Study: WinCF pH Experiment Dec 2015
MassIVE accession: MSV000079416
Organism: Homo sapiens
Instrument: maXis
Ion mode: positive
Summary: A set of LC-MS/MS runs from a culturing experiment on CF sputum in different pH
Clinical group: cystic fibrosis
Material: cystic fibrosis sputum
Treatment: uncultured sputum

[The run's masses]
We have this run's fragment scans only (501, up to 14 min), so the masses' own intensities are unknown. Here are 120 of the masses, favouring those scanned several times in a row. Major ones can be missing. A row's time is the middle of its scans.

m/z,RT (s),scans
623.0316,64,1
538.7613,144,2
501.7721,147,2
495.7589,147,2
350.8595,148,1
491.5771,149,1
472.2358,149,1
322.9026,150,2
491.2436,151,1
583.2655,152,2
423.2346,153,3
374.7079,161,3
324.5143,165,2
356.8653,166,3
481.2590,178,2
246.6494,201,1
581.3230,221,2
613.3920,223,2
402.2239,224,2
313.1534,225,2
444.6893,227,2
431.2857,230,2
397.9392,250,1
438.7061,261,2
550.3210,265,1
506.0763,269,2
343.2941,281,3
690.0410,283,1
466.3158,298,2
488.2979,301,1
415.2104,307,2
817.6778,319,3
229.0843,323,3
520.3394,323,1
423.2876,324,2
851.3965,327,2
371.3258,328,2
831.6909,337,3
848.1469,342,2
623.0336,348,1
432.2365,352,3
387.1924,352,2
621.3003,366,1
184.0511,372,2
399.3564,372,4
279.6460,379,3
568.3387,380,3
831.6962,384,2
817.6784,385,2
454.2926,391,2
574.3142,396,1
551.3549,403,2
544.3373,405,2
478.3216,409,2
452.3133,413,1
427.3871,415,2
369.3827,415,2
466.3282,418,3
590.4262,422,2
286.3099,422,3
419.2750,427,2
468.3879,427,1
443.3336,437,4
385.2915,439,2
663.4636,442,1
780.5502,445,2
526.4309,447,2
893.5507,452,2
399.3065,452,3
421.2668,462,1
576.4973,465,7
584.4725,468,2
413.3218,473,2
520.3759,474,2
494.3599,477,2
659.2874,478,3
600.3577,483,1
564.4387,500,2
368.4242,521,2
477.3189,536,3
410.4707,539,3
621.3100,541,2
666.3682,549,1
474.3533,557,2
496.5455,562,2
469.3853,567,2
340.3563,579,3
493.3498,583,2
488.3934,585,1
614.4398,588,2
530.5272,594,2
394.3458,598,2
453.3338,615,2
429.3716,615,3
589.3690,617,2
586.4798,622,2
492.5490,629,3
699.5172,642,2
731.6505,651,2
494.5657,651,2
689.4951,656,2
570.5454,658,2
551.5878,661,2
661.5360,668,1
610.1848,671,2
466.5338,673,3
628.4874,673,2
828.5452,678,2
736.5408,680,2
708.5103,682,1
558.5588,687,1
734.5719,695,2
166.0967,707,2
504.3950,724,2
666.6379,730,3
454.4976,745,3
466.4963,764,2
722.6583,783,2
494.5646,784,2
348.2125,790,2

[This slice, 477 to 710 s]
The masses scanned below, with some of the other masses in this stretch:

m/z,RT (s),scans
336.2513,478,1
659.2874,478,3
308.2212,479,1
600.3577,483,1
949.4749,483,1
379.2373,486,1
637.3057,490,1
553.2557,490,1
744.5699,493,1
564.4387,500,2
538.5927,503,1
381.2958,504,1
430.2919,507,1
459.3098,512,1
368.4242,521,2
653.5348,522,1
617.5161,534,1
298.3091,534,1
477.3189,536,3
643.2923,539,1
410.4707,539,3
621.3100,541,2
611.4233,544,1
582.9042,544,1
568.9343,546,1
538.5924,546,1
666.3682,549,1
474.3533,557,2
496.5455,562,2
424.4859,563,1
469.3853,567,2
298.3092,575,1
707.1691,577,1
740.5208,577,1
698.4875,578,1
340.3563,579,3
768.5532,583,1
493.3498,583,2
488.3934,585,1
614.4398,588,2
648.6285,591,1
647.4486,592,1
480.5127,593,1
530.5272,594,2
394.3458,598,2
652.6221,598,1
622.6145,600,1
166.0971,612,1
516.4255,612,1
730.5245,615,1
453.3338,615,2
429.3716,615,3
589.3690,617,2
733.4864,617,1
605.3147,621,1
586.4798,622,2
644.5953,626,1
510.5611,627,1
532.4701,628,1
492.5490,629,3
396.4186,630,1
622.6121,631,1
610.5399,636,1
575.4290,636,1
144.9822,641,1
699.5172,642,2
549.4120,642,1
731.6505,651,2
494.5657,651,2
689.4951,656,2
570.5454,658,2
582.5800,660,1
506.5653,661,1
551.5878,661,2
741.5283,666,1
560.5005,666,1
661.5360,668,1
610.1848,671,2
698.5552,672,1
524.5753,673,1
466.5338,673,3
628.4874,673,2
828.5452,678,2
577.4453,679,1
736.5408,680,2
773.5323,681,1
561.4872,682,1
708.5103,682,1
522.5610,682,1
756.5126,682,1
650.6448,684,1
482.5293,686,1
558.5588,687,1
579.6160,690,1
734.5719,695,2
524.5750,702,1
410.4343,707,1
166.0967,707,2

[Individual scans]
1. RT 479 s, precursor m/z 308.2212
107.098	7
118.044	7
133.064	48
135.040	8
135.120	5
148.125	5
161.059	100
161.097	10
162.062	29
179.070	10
Tentatively Octinoxate, CCCCC(CC)COC(=O)C=Cc1ccc(OC)cc1 (C18H26O3, [M+NH4]+). Likely class: Cinnamic acids and derivatives.
Candidates for C18H26O3 [M+NH4]+, with the chance of each:
  57% Octinoxate, CCCCC(CC)COC(=O)C=Cc1ccc(OC)cc1
  3% octan-3-yl 3-(4-methoxyphenyl)prop-2-enoate, CCCCCC(CC)OC(=O)C=Cc1ccc(OC)cc1
  3% octyl 3-(4-methoxyphenyl)prop-2-enoate, CCCCCCCCOC(=O)C=Cc1ccc(OC)cc1
  37% not listed
Assigned peaks:
  m/z 133.064 C9H9O+ (C9H21NO2 lost)
  m/z 161.059 C10H9O2+
  m/z 161.097 C11H13O+ (C7H17NO2 lost)
  m/z 179.070 C10H11O3+ (C8H19N lost)

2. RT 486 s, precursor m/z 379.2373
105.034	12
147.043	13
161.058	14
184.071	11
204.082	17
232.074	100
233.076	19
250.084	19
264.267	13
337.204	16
Best ion formula, uncertain: C24H31N2O2+. Some main peaks are unassigned, so the spectrum may be mixed.

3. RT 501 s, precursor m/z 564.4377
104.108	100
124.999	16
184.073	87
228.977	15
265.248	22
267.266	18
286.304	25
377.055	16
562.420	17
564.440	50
Best ion formula, uncertain: C30H63NO6P+.

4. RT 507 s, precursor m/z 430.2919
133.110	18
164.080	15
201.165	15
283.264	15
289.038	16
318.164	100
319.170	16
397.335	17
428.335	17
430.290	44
Best ion formula, uncertain: C24H41NNaO4+. This ion alone may not settle the call.

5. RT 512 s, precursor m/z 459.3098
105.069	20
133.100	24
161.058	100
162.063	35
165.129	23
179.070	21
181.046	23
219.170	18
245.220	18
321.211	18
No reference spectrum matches. No confident formula. Small ions: 133.100 C10H13+.

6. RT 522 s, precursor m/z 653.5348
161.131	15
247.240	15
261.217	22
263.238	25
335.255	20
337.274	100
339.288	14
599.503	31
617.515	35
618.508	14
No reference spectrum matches. No confident formula. Neutral losses: 2 H2O to 617.515, 3 H2O to 599.503. Small ions: 161.131 C12H17+.

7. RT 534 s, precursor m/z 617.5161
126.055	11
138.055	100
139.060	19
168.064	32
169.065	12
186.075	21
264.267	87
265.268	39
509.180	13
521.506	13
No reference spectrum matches. No confident formula. Small ions: 138.055 C7H8NO2+, 126.055 C6H8NO2+.

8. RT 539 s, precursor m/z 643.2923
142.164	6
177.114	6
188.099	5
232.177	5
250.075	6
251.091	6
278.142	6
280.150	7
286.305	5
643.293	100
Best ion formula, uncertain: C33H50NaO7P2+. This ion alone may not settle the call.

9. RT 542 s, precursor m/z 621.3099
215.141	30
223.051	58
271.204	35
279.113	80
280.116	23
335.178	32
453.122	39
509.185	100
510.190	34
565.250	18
Ion C33H51O7P2+, likely [M+H]+ of C33H50O7P2; structure open.
Candidates for C33H50O7P2 [M+H]+, with the chance of each:
  45% CC(C)(C)c1ccc(OP2OCC3(CO2)COP(=O)(Oc2ccc(C(C)(C)C)cc2C(C)(C)C)OC3)c(C(C)(C)C)c1
  55% not listed
Assigned peaks:
  m/z 223.051 C11H12O3P+
  m/z 271.204 C19H27O+
  m/z 453.122 C21H27O7P2+ (C12H24 lost)
  m/z 509.185 C25H35O7P2+ (C8H16 lost)

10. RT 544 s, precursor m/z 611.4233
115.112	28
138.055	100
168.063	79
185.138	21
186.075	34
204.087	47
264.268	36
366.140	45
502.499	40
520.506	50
Best ion formula, uncertain: C33H59N2O8+.
Assigned peaks:
  m/z 115.112 C7H15O+
  m/z 138.055 C7H8NO2+
  m/z 186.075 C8H12NO4+
  m/z 204.087 C8H14NO5+
  m/z 264.268 C18H34N+

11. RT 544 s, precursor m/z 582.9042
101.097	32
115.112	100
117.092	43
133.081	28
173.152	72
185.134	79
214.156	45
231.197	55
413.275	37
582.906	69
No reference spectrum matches. No confident formula. Small ions: 117.092 C6H13O2+, 115.112 C7H15O+.

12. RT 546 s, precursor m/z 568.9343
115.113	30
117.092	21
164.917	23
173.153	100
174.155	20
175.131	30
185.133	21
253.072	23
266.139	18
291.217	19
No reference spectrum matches. No confident formula. Small ions: 117.092 C6H13O2+.

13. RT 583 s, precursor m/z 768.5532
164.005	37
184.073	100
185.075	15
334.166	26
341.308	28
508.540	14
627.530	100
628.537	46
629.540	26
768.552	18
Best ion formula, uncertain: C43H79NO8P+. Likely class: Glycerophospholipids.
Assigned peaks:
  m/z 184.073 C5H15NO4P+
  m/z 334.166 C19H27O3P+•
  m/z 341.308 C24H39N+•
  m/z 508.540 C34H70NO+
  m/z 627.530 C41H71O4+ (C2H8NO4P lost)
  m/z 628.537 C37H75NO4P+ (C6H4O4 lost)
  m/z 768.552 C43H79NO8P+ precursor

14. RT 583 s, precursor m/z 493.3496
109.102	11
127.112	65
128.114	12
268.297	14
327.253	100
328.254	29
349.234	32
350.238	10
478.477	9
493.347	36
Best ion formula, uncertain: C27H50NaO6+.
Assigned peaks:
  m/z 109.102 C8H13+
  m/z 127.112 C8H15O+
  m/z 327.253 C19H35O4+ (C8H15NaO2 lost)
  m/z 349.234 C19H34NaO4+ (C8H16O2 lost)
  m/z 493.347 C27H50NaO6+ precursor

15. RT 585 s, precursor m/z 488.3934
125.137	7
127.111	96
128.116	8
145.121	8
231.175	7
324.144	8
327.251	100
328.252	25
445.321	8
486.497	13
Best ion formula, uncertain: C27H54NO6+.
Assigned peaks:
  m/z 127.111 C8H15O+
  m/z 145.121 C8H17O2+
  m/z 231.175 C16H23O+
  m/z 327.251 C19H35O4+ (C8H19NO2 lost)

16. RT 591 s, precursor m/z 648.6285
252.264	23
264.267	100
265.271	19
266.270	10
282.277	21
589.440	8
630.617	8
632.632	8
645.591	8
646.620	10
Lipid: Cer 18:1;O2/24:1 (C42H81NO3, [M+H]+). Double-bond positions are not determined.
Assigned peaks:
  m/z 264.267 C18H34N+
  m/z 282.277 C18H36NO+
  m/z 630.617 C42H80NO2+ (H2O lost)

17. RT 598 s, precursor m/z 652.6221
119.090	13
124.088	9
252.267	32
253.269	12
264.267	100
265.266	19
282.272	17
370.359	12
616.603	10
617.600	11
Likely the lipid Cer 41:1;O3 (C41H81NO4, [M+H]+).
Assigned peaks:
  m/z 252.267 C17H34N+
  m/z 264.267 C18H34N+
  m/z 616.603 C41H78NO2+ (2 H2O lost)

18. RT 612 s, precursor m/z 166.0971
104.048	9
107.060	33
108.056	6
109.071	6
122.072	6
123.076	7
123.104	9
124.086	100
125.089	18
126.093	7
Ion C8H12N3O+, likely [M+H]+ of C8H11N3O; structure open.
Candidates for C8H11N3O [M+H]+, with the chance of each:
  18% N-(4,6-dimethylpyrimidin-2-yl)acetamide, CC(=O)Nc1nc(C)cc(C)n1
  82% not listed
Assigned peaks:
  m/z 104.048 C7H6N+ (CH6N2O lost)
  m/z 107.060 C6H7N2+ (C2H5NO lost)
  m/z 124.086 C6H10N3+ (C2H2O lost)

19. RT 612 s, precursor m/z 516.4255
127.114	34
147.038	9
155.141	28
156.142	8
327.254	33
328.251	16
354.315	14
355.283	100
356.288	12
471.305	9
Ion C29H58NO6+, likely [M+NH4]+ of C29H54O6; structure open. Likely class: Glycerolipids.
Assigned peaks:
  m/z 327.254 C19H35O4+ (C10H23NO2 lost)
  m/z 355.283 C21H39O4+ (C8H19NO2 lost)

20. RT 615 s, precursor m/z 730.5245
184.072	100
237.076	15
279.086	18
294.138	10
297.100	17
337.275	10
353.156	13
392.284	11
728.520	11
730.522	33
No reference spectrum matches. Formula candidates: C40H76NO8S+ 0.14.

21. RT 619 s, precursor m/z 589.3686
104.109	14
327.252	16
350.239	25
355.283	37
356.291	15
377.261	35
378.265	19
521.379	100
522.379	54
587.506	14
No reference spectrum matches. No confident formula.

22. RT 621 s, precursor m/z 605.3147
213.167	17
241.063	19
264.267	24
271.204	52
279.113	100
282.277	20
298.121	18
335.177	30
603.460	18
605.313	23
Likely Bis (2,4-di-tert-butylphenyl) pentaerythritol diphosphite, CC(C)(C)c1ccc(OP2OCC3(CO2)COP(Oc2ccc(C(C)(C)C)cc2C(C)(C)C)OC3)c(C(C)(C)C)c1 (C33H50O6P2, [M+H]+). Likely class: Benzene and substituted derivatives.
Candidates for C33H50O6P2 [M+H]+, with the chance of each:
  79% Bis (2,4-di-tert-butylphenyl) pentaerythritol diphosphite, CC(C)(C)c1ccc(OP2OCC3(CO2)COP(Oc2ccc(C(C)(C)C)cc2C(C)(C)C)OC3)c(C(C)(C)C)c1
  21% not listed
Assigned peaks:
  m/z 271.204 C19H27O+
  m/z 279.113 C15H20O3P+
  m/z 335.177 C19H28O3P+
  m/z 605.313 C33H51O6P2+ precursor

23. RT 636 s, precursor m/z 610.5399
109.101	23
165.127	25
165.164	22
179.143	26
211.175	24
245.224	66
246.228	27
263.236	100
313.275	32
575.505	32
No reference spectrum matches. No confident formula. Neutral losses: H2O + NH3 to 575.505. Small ions: 165.164 C12H21+, 165.127 C11H17O+, 109.101 C8H13+.

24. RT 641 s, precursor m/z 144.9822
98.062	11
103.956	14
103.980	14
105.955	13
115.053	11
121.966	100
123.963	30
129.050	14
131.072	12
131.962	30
Reads as inorganic or metal-containing ion.

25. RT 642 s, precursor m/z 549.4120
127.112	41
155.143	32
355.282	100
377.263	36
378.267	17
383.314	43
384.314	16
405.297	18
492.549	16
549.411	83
Ion C31H58NaO6+, likely [M+Na]+ of C31H58O6; structure open. Likely class: Glycerolipids.
Assigned peaks:
  m/z 127.112 C8H15O+
  m/z 155.143 C10H19O+
  m/z 377.263 C21H38NaO4+ (C10H20O2 lost)
  m/z 405.297 C23H42NaO4+ (C8H16O2 lost)
  m/z 549.411 C31H58NaO6+ precursor

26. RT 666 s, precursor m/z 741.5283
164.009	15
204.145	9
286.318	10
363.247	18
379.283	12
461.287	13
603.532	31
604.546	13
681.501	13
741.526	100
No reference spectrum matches. No confident formula.

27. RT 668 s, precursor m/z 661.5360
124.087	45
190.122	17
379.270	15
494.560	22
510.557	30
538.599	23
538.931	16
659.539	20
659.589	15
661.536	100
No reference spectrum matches. No confident formula.

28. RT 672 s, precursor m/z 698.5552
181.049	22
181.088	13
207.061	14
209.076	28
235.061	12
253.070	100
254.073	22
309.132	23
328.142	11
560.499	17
Best ion formula, uncertain: C40H76NO8+.
Assigned peaks:
  m/z 181.049 C9H9O4+
  m/z 181.088 C13H11N+•
  m/z 235.061 C12H11O5+
  m/z 253.070 C12H13O6+
  m/z 309.132 C16H21O6+

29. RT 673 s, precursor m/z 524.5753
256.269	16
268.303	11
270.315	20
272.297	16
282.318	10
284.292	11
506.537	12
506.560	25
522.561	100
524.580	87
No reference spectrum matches. Formula candidates: C35H74NO+ 0.17.

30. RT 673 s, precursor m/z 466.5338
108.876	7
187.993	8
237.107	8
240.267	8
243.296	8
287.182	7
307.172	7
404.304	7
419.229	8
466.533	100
Best ion formula, uncertain: C32H68N+. A better scan would help confirm this.

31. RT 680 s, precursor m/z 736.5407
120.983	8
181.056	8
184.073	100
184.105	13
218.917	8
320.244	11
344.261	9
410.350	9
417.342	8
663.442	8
Tentatively the lipid PS O-33:0 (C39H78NO9P, [M+H]+). A better scan would help confirm this.
Assigned peaks:
  m/z 184.073 C5H15NO4P+
  m/z 320.244 C16H34NO5+

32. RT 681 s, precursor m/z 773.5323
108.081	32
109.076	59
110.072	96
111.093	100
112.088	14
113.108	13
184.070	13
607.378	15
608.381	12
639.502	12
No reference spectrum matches. No confident formula. Small ions: 109.076 C6H9N2+, 108.081 C7H10N+.

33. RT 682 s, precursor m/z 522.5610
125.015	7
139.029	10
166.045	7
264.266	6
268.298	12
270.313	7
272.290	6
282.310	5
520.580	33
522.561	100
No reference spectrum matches. No confident formula.

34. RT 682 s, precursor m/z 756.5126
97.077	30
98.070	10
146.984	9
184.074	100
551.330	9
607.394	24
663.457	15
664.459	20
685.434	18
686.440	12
Likely the lipid PS O-35:4 (C41H74NO9P, [M+H]+).
Assigned peaks:
  m/z 146.984 C4H4O4P+
  m/z 184.074 C5H15NO4P+
  m/z 551.330 C27H52O9P+
  m/z 607.394 C31H60O9P+ (C10H15N lost)
  m/z 663.457 C35H68O9P+ (C6H7N lost)
  m/z 686.440 C36H65NO9P+ (C5H10 lost)

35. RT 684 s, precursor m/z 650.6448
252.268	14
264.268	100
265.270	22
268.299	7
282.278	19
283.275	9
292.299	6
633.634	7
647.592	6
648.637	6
Tentatively the lipid Cer 42:1;O2 (C42H83NO3, [M+H]+).
Assigned peaks:
  m/z 252.268 C17H34N+
  m/z 264.268 C18H34N+
  m/z 268.299 C18H38N+
  m/z 282.278 C18H36NO+
  m/z 292.299 C20H38N+

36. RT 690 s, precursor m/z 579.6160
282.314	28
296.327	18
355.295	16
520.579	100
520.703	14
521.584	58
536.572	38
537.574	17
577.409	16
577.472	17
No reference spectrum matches. Formula candidates: C38H79N2O+ 0.24.

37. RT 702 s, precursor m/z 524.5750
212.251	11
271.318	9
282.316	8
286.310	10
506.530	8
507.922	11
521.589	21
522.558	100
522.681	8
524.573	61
Best ion formula, uncertain: C35H74NO+.

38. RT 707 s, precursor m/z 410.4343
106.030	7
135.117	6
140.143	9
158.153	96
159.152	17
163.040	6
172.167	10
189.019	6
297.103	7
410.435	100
Best ion formula, uncertain: C27H56NO+. A better scan would help confirm this.
Assigned peaks:
  m/z 135.117 C10H15+
  m/z 140.143 C9H18N+
  m/z 158.153 C9H20NO+
  m/z 410.435 C27H56NO+ precursor

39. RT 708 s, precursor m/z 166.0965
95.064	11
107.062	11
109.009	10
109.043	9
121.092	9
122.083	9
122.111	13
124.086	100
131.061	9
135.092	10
Ion C8H12N3O+, likely [M+H]+ of C8H11N3O; structure open.
Candidates for C8H11N3O [M+H]+, with the chance of each:
  9% CC(=O)Nc1cc(C)cc(N)n1 (in silico)
  4% CC(=O)Nc1nc(N)ccc1C (in silico)
  3% CC(=O)Nc1ccc(C)c(N)n1 (in silico)
  84% not listed
Assigned peaks:
  m/z 124.086 C6H10N3+ (C2H2O lost)
  m/z 131.061 C8H7N2+ (H2O + NH3 lost)

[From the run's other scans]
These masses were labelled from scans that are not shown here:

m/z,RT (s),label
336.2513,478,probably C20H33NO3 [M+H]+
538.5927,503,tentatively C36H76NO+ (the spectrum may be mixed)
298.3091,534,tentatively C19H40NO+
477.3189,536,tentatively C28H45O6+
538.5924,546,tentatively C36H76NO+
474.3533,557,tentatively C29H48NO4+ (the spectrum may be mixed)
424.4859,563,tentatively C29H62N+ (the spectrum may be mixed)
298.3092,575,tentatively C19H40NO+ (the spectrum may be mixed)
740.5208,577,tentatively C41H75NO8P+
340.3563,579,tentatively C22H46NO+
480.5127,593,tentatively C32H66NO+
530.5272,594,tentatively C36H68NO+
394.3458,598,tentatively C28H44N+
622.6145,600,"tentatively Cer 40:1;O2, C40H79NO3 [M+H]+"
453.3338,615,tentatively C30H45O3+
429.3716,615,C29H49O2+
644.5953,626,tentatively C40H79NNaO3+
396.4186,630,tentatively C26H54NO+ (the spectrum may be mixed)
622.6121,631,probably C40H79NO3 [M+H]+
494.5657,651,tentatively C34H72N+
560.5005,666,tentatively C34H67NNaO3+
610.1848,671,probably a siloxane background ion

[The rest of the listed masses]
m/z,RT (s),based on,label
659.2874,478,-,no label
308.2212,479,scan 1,"tentatively Octinoxate, C18H26O3 [M+NH4]+, usually a lab contaminant"
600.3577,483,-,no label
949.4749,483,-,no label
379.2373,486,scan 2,tentatively C24H31N2O2+ (the spectrum may be mixed)
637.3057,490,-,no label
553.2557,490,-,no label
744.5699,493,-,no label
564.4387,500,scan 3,tentatively C30H63NO6P+
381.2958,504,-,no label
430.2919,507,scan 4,tentatively C24H41NNaO4+
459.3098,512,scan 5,no label
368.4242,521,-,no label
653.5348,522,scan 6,no label
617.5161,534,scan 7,no label
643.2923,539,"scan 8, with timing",probably [M+Na]+ of the molecule that gives 621.3100 (C33H50O7P2)
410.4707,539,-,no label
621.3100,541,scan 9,probably C33H50O7P2 [M+H]+
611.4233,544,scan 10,tentatively C33H59N2O8+
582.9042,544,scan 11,no label
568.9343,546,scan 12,no label
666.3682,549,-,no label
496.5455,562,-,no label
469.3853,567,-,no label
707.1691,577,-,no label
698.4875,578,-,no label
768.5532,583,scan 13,tentatively C43H79NO8P+
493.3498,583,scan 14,tentatively C27H50NaO6+
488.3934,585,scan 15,tentatively C27H54NO6+
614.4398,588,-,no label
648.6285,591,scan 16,"Cer 18:1;O2/24:1, C42H81NO3 [M+H]+"
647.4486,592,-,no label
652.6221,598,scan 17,"likely Cer 41:1;O3, C41H81NO4 [M+H]+"
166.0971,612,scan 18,probably C8H11N3O [M+H]+
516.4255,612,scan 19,probably C29H54O6 [M+NH4]+
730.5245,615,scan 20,no label
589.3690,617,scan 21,no label
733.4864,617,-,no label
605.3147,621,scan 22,"likely Bis (2,4-di-tert-butylphenyl) pentaerythritol diphosphite, C33H50O6P2 [M+H]+, usually a lab contaminant"
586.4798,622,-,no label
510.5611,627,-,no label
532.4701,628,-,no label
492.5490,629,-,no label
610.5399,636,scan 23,no label
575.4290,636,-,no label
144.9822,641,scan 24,probably an inorganic or metal-containing ion
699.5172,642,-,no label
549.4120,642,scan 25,probably C31H58O6 [M+Na]+
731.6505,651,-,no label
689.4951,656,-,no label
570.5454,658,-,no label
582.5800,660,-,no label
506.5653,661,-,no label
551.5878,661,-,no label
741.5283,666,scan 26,no label
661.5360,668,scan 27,no label
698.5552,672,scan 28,tentatively C40H76NO8+
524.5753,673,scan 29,no label
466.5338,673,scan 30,tentatively C32H68N+
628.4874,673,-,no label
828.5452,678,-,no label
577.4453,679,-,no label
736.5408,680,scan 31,"tentatively PS O-33:0, C39H78NO9P [M+H]+"
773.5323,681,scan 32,no label
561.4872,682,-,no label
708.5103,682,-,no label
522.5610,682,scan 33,no label
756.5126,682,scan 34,"likely PS O-35:4, C41H74NO9P [M+H]+"
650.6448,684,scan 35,"tentatively Cer 42:1;O2, C42H83NO3 [M+H]+"
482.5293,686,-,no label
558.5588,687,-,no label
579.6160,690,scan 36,no label
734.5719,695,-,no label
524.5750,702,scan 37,tentatively C35H74NO+
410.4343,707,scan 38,tentatively C27H56NO+
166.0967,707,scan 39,probably C8H11N3O [M+H]+

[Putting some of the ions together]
- At 541 s, 2 masses probably come from one molecule, C33H50O7P2: 621.3100 [M+H]+ and 643.2923 [M+Na]+.